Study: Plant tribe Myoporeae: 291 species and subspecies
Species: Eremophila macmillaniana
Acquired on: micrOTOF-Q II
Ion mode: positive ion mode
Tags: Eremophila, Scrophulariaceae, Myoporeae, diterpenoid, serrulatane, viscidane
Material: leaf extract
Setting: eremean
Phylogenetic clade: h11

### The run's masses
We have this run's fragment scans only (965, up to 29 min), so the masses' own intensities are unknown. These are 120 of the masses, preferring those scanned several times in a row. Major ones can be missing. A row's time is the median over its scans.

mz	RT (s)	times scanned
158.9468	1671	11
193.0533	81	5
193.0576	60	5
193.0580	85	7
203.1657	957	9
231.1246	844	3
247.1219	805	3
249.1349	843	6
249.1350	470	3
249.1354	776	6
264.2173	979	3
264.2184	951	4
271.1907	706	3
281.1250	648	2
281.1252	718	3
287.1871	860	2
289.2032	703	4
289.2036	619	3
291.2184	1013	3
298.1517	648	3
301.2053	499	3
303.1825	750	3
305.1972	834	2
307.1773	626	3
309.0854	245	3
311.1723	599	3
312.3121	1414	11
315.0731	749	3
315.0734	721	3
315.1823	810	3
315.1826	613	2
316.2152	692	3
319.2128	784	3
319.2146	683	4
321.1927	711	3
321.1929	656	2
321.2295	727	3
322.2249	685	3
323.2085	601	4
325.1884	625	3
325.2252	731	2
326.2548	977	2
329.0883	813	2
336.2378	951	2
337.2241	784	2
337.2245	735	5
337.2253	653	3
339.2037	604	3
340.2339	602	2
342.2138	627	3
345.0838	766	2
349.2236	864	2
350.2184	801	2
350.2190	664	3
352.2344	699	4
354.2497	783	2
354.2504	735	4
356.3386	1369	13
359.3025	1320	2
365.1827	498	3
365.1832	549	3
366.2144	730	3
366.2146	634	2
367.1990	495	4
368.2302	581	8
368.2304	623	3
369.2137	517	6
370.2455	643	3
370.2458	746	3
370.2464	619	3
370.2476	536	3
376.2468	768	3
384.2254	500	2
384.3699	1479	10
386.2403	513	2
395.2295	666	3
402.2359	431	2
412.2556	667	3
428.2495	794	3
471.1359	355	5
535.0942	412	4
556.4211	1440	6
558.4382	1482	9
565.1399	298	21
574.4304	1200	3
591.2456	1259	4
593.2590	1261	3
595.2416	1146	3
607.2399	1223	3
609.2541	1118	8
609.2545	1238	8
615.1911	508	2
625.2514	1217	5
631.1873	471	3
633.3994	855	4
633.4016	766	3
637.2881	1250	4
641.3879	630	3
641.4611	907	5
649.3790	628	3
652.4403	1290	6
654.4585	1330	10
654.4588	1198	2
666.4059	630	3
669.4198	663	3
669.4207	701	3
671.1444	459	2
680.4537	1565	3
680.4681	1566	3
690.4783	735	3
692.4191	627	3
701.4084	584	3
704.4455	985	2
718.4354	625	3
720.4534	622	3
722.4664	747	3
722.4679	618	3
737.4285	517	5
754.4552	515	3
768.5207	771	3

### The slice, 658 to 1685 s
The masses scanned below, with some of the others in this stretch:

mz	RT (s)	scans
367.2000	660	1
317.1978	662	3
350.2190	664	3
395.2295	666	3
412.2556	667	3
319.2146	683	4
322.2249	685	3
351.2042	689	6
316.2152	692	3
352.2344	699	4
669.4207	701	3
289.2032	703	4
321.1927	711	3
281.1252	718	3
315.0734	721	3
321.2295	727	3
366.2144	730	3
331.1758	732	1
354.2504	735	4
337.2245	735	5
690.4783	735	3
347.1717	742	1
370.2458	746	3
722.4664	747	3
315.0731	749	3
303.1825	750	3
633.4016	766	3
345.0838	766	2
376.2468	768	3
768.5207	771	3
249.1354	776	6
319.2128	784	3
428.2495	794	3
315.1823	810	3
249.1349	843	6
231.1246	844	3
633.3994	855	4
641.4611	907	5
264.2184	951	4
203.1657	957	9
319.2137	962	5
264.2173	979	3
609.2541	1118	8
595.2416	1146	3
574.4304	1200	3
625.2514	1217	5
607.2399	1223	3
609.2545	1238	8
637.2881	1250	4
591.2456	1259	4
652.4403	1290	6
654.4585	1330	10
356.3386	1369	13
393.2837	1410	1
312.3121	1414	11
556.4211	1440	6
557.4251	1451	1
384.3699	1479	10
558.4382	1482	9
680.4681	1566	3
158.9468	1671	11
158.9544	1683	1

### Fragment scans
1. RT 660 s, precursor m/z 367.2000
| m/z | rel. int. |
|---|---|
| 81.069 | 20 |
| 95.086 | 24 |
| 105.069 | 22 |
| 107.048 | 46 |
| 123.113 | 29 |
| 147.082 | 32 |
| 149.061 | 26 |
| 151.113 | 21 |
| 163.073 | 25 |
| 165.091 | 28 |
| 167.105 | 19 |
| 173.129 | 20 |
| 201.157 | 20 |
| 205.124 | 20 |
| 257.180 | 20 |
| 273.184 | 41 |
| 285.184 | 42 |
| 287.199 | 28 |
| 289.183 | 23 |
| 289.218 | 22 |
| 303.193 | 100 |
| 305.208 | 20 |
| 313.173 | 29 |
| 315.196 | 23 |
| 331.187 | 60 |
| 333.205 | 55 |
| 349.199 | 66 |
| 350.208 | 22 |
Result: Tentative composition C22H27N2O3+. This spectrum alone may not be enough to confirm it.

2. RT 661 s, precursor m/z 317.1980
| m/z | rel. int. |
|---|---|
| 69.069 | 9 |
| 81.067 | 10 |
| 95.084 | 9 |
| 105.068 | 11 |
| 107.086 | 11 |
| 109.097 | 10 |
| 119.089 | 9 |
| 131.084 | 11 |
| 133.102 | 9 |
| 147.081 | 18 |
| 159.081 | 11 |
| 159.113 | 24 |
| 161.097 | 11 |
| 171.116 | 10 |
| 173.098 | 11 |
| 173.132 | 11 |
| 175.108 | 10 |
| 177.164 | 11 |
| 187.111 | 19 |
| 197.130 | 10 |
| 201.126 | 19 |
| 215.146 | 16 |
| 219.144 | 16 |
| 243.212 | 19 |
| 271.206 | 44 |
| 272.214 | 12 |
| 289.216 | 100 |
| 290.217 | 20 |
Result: Tentative composition C16H29O6+. This spectrum alone may not be enough to confirm it. Much of the strong signal is not assigned to this ion.

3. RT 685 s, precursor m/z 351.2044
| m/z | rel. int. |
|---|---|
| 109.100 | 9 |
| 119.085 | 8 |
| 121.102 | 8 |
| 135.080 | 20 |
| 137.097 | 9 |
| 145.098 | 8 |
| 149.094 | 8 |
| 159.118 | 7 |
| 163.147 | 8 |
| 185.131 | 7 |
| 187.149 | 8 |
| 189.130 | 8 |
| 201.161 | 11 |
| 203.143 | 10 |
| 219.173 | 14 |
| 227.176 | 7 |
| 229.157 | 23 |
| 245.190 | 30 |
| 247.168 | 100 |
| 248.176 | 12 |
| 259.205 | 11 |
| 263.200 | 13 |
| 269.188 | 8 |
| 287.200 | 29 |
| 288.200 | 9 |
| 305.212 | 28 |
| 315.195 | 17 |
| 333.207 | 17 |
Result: Tentative composition C22H27N2O2+. A better scan would help confirm this. (p = 0.65).
Fragment ions: 269.188: C19H25O+ (C3H2N2O lost) | 247.168: C16H23O2+ | 229.157: C16H21O+ | 219.173: C15H23O+ | 203.143: C14H19O+ | 187.149: C14H19+ | 185.131: C14H17+ | 163.147: C12H19+ | 159.118: C12H15+ | 149.094: C10H13O+ | 145.098: C6H13N2O2+ | 137.097: C9H13O+ | 135.080: C9H11O+ | 121.102: C9H13+ | 119.085: C9H11+ | 109.100: C8H13+

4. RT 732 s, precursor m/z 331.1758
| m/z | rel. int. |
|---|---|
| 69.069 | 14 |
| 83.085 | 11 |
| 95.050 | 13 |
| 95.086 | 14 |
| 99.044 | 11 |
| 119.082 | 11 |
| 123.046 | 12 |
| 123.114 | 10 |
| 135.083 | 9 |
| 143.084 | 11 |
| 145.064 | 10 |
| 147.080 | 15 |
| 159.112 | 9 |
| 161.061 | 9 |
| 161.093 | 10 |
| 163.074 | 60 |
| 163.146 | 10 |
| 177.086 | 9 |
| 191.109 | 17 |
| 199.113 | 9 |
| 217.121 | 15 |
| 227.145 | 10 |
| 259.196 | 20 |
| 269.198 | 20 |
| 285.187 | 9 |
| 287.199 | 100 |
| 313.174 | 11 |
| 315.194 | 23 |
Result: Tentative composition C16H27O7+. A better scan would help confirm this. Much of the strong signal is not assigned to this ion.

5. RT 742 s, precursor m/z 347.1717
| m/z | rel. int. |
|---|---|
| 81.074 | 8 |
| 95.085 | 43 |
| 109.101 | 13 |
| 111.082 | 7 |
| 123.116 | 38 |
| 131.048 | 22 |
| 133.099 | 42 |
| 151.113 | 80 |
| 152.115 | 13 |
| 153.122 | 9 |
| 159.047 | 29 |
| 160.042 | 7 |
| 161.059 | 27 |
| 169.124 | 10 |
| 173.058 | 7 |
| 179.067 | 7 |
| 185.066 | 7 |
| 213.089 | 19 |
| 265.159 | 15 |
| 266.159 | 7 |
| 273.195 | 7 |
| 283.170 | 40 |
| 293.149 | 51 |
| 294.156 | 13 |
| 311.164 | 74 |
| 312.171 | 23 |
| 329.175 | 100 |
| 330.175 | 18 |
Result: Tentative composition C17H23N4O4+. This spectrum alone may not be enough to confirm it. (p = 0.56).
Ranked candidates for C17H22N4O4 [M+H]+: Chromophore (lys-tyr-gly), NCCCCC(N)C1=NC(=Cc2ccc(O)cc2)C(=O)N1CC(=O)O, p=0.22 | something else, p=0.78
Fragment ions: 293.149: C15H21N2O4+ (C2H2N2 lost) | 185.066: C6H9N4O3+ | 169.124: C10H17O2+ | 161.059: C10H9O2+ | 151.113: C10H15O+ | 133.099: C10H13+ | 123.116: C9H15+ | 111.082: C7H11O+ | 109.101: C8H13+ | 95.085: C7H11+

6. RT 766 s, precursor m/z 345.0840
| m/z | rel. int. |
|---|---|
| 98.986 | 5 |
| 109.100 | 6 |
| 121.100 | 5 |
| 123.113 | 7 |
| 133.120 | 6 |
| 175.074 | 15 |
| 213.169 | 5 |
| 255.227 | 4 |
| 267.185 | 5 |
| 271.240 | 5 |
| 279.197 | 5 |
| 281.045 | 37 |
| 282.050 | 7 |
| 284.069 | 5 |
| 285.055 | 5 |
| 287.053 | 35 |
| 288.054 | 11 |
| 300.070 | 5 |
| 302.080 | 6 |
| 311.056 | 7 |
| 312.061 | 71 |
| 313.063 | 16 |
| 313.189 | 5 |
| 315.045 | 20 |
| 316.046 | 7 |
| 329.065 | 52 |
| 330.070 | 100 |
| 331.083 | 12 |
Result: Reads as metal adduct ion. (p = 0.63)

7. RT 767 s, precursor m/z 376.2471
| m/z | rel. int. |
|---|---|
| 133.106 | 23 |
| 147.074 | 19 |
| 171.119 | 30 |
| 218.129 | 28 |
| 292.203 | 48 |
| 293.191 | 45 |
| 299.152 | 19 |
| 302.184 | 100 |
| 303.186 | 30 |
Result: Tentative composition C22H34NO4+. A better scan would help confirm this.

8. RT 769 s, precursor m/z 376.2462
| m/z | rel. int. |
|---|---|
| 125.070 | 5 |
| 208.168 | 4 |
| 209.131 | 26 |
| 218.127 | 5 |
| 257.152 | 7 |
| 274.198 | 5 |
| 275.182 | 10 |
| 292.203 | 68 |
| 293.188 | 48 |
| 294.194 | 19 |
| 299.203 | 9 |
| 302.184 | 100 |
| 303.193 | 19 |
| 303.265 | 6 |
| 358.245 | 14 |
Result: Tentative composition C22H34NO4+. A better scan would help confirm this. (p = 0.78).
Fragment ions: 303.193: C19H27O3+ (C3H7NO lost) | 299.203: C20H27O2+ (C2H7NO2 lost) | 293.188: C21H25O+ | 275.182: C21H23+ | 257.152: C17H21O2+ | 208.168: C13H22NO+

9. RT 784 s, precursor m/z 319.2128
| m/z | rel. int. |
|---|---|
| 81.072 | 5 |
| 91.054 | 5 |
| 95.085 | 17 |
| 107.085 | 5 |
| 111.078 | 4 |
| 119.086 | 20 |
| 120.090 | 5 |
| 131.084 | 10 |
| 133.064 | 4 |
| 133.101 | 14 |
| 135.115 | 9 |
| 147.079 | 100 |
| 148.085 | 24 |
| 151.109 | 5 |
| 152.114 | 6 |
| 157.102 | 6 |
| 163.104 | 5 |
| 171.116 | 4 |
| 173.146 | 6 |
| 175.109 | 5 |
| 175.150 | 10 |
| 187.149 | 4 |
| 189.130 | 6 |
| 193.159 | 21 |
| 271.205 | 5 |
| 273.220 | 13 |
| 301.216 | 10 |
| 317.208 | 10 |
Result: Tentative composition C16H31O6+. This spectrum alone may not be enough to confirm it. (p = 0.68).
Fragment ions: 193.159: C13H21O+ | 187.149: C14H19+ | 171.116: C13H15+ | 157.102: C12H13+ | 147.079: C10H11O+ | 133.101: C10H13+ | 133.064: C9H9O+ | 131.084: C10H11+ | 119.086: C9H11+ | 107.085: C8H11+ | 95.085: C7H11+ | 91.054: C7H7+

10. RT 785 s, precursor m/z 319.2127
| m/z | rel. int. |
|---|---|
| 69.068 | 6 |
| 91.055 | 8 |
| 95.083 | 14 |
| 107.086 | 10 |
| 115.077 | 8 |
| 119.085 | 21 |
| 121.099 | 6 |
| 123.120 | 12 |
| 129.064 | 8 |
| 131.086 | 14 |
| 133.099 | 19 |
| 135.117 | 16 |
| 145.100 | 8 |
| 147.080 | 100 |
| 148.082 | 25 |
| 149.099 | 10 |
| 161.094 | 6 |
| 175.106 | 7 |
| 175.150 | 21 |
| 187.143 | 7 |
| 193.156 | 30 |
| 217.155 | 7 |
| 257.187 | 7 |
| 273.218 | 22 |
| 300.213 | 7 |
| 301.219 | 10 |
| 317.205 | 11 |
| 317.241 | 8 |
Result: Tentative composition C16H31O6+. This spectrum alone may not be enough to confirm it. (p = 0.64).
Fragment ions: 175.150: C13H19+ | 161.094: C11H13O+ | 147.080: C10H11O+ | 145.100: C11H13+ | 135.117: C10H15+ | 133.099: C10H13+ | 131.086: C10H11+ | 119.085: C9H11+ | 115.077: C6H11O2+ | 107.086: C8H11+ | 91.055: C7H7+ | 69.068: C5H9+

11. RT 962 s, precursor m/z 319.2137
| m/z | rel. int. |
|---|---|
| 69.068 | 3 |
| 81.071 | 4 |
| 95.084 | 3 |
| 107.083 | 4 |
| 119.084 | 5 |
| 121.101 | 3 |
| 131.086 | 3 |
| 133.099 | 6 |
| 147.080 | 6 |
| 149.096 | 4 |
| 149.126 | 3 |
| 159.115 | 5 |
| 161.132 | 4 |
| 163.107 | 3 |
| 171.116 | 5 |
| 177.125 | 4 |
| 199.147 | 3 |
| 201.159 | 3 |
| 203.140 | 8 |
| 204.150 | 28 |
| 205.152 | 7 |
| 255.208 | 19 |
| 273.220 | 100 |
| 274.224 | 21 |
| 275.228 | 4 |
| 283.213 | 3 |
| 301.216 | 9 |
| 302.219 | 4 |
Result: Tentative composition C16H31O6+. This spectrum alone may not be enough to confirm it. Much of the strong signal is not assigned to this ion.

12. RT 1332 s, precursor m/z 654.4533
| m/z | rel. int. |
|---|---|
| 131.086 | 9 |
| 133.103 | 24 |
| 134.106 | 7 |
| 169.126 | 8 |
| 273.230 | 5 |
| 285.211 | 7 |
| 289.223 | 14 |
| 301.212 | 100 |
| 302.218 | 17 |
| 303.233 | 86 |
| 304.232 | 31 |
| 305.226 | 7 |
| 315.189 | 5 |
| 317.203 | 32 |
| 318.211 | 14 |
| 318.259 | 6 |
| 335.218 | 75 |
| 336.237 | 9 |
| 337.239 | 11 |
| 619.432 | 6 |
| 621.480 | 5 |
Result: Tentative composition C36H64NO9+. This ion alone may not settle the call. (p = 0.58).
Fragment ions: 337.239: C20H33O4+ | 336.237: C16H34NO6+ | 335.218: C20H31O4+ | 305.226: C23H29+ | 303.233: C20H31O2+ | 301.212: C20H29O2+ | 133.103: C10H13+ | 131.086: C10H11+

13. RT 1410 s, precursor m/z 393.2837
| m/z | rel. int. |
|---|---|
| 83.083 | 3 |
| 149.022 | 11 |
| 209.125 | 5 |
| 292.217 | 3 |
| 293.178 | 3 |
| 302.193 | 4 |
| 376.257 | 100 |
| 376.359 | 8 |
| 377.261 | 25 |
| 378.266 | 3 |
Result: Tentatively CC(C)(C)C(=O)Nc1cc(NC(=O)C(C)(C)C)cc(NC(=O)C(C)(C)C)c1 or a related isomer (C21H33N3O3, [M+NH4]+). (p = 0.51). Likely class: Benzene and substituted derivatives.
Ranked candidates for C21H33N3O3 [M+NH4]+: CC(C)(C)C(=O)Nc1cc(NC(=O)C(C)(C)C)cc(NC(=O)C(C)(C)C)c1, p=0.49 | N-[3,5-bis(2-methylbutanoylamino)phenyl]-2-methylbutanamide, CCC(C)C(=O)Nc1cc(NC(=O)C(C)CC)cc(NC(=O)C(C)CC)c1, p=0.05 | something else, p=0.46
Fragment ions: 376.257: C21H34N3O3+ (NH3 lost) | 149.022: C8H5O3+

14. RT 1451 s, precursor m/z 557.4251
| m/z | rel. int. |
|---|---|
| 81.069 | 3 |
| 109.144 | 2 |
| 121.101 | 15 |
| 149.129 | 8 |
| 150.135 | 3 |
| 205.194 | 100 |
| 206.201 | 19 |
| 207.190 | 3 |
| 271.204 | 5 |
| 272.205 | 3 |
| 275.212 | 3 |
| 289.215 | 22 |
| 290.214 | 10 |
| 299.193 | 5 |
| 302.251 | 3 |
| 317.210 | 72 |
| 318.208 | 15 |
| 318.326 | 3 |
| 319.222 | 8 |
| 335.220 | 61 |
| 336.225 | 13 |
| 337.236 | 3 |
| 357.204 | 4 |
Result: Tentative composition C35H57O5+. (p = 0.59).
Fragment ions: 357.204: C22H29O4+ | 335.220: C20H31O4+ | 317.210: C20H29O3+ | 289.215: C19H29O2+ | 271.204: C19H27O+ | 205.194: C15H25+ | 121.101: C9H13+

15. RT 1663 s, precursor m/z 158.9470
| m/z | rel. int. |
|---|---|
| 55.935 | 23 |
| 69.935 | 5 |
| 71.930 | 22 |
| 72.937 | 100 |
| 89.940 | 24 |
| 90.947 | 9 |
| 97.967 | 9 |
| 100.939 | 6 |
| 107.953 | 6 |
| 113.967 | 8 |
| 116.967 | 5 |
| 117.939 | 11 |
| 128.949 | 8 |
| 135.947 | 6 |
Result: Reads as inorganic or metal-containing ion. (p = 0.80)

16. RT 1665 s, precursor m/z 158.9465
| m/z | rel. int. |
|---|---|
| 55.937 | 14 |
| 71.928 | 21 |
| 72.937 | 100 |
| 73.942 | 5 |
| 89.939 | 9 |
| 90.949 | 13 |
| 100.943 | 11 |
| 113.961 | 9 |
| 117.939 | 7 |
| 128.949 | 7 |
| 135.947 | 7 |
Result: Reads as inorganic or metal-containing ion. (p = 0.80)

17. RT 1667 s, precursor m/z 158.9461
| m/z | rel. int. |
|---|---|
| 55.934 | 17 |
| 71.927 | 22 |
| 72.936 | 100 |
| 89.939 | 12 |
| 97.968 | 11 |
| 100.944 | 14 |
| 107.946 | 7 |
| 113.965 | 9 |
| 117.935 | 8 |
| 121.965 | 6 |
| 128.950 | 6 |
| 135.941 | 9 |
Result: Reads as inorganic or metal-containing ion. (p = 0.80)

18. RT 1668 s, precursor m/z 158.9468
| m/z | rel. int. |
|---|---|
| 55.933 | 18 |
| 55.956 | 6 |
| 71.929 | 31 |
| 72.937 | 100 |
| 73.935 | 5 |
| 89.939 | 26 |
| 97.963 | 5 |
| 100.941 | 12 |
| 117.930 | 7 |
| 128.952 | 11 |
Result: Reads as inorganic or metal-containing ion. (p = 0.80)

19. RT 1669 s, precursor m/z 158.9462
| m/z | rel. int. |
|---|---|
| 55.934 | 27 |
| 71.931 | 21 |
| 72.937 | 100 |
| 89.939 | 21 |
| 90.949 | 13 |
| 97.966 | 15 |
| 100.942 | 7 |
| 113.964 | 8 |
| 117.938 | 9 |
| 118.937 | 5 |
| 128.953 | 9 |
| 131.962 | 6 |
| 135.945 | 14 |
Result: Reads as inorganic or metal-containing ion. (p = 0.80)

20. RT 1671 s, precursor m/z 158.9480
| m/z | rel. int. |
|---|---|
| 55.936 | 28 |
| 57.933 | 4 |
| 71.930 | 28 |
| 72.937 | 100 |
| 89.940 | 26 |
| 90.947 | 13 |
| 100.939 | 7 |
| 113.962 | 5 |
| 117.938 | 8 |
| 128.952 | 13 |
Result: Reads as inorganic or metal-containing ion. (p = 0.80)

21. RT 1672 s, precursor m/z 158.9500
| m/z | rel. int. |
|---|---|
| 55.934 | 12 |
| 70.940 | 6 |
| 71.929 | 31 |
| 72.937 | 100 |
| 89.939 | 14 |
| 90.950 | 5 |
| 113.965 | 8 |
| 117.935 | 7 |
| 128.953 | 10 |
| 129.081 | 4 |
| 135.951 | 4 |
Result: Reads as inorganic or metal-containing ion. (p = 0.80)

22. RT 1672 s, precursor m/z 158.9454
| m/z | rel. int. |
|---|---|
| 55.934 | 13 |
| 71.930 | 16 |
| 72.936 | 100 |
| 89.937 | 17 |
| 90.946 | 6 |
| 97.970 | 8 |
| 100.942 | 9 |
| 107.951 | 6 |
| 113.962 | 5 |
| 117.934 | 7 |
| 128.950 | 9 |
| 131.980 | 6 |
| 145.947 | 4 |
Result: Reads as inorganic or metal-containing ion. (p = 0.80)

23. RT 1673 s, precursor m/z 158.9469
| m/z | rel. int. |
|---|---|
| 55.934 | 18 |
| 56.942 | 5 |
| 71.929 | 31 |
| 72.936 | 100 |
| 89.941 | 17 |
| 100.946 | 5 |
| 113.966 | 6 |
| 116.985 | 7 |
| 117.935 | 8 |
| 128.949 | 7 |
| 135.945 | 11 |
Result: Reads as inorganic or metal-containing ion. (p = 0.80)

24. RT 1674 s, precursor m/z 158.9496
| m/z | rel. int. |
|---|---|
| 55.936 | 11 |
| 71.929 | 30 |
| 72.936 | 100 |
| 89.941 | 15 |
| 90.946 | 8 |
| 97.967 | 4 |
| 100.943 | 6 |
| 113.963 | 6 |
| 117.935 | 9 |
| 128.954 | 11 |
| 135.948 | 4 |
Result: Reads as inorganic or metal-containing ion. (p = 0.80)

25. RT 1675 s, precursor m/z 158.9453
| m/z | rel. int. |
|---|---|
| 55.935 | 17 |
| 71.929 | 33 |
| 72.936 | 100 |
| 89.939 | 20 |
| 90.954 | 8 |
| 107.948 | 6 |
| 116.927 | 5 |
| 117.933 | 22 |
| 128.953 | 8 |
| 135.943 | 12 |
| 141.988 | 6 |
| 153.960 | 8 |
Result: Reads as inorganic or metal-containing ion. (p = 0.80)

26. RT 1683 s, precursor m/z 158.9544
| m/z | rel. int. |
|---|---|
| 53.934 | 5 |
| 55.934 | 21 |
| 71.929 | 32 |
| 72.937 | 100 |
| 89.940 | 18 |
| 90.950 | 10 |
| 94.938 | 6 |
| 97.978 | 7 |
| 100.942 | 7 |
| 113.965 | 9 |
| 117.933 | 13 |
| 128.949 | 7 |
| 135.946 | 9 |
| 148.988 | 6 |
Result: Reads as inorganic or metal-containing ion. (p = 0.80)

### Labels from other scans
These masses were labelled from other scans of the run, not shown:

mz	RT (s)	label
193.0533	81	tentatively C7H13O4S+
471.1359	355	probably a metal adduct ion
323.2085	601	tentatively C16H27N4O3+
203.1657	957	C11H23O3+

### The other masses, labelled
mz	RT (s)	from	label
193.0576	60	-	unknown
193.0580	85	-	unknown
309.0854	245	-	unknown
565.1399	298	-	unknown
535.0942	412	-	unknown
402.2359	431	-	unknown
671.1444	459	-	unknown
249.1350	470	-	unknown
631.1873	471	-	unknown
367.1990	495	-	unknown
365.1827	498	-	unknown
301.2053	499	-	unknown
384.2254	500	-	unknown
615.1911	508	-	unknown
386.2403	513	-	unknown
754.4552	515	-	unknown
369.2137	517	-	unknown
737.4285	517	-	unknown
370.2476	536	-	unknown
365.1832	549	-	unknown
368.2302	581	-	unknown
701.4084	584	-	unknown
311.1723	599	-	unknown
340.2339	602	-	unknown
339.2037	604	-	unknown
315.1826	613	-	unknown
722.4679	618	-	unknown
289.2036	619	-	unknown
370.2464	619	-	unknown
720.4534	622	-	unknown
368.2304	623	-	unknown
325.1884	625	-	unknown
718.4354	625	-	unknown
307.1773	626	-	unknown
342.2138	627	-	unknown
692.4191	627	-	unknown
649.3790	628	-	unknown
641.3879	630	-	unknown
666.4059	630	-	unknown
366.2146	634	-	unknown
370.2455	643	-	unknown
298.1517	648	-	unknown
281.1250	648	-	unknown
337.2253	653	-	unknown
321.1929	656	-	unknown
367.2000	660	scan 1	tentatively C22H27N2O3+
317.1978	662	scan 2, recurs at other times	tentatively C16H29O6+ (the spectrum may be mixed) (perhaps background, or a peak's tail)
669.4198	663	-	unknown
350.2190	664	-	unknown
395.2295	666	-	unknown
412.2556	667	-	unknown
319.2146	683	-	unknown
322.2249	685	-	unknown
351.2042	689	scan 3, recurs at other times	tentatively C22H27N2O2+ (perhaps background, or a peak's tail)
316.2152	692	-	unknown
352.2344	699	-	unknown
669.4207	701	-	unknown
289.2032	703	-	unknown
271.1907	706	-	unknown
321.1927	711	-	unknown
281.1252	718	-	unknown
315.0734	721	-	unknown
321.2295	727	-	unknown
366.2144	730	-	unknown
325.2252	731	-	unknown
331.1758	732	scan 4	tentatively C16H27O7+ (the spectrum may be mixed)
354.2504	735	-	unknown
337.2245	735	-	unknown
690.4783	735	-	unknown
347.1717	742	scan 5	tentatively C17H23N4O4+
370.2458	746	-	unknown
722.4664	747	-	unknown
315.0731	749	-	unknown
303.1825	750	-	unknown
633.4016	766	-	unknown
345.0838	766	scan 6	probably a metal adduct ion
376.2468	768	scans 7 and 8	tentatively C22H34NO4+
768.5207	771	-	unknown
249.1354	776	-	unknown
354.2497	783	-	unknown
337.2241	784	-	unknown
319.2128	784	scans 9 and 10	tentatively C16H31O6+
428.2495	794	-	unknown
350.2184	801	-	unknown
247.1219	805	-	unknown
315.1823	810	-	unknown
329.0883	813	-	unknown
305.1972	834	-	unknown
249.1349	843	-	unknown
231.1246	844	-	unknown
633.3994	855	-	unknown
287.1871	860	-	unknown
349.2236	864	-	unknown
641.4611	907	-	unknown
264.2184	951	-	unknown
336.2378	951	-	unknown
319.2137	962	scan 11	tentatively C16H31O6+ (the spectrum may be mixed)
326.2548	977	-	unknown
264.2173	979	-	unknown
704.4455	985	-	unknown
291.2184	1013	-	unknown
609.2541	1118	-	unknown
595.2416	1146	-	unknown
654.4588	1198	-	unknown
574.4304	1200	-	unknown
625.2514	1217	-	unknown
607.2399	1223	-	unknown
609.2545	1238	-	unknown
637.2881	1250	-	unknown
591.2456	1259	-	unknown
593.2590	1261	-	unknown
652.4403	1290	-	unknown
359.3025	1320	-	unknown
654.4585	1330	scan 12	tentatively C36H64NO9+
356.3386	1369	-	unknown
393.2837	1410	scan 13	tentatively CC(C)(C)C(=O)Nc1cc(NC(=O)C(C)(C)C)cc(NC(=O)C(C)(C)C)c1 or an isomer, C21H33N3O3 [M+NH4]+, usually a lab contaminant
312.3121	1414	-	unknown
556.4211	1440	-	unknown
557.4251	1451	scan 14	tentatively C35H57O5+
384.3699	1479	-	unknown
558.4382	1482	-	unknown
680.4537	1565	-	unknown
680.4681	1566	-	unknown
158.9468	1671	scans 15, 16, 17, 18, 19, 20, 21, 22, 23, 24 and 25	probably an inorganic or metal-containing ion
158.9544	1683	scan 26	probably an inorganic or metal-containing ion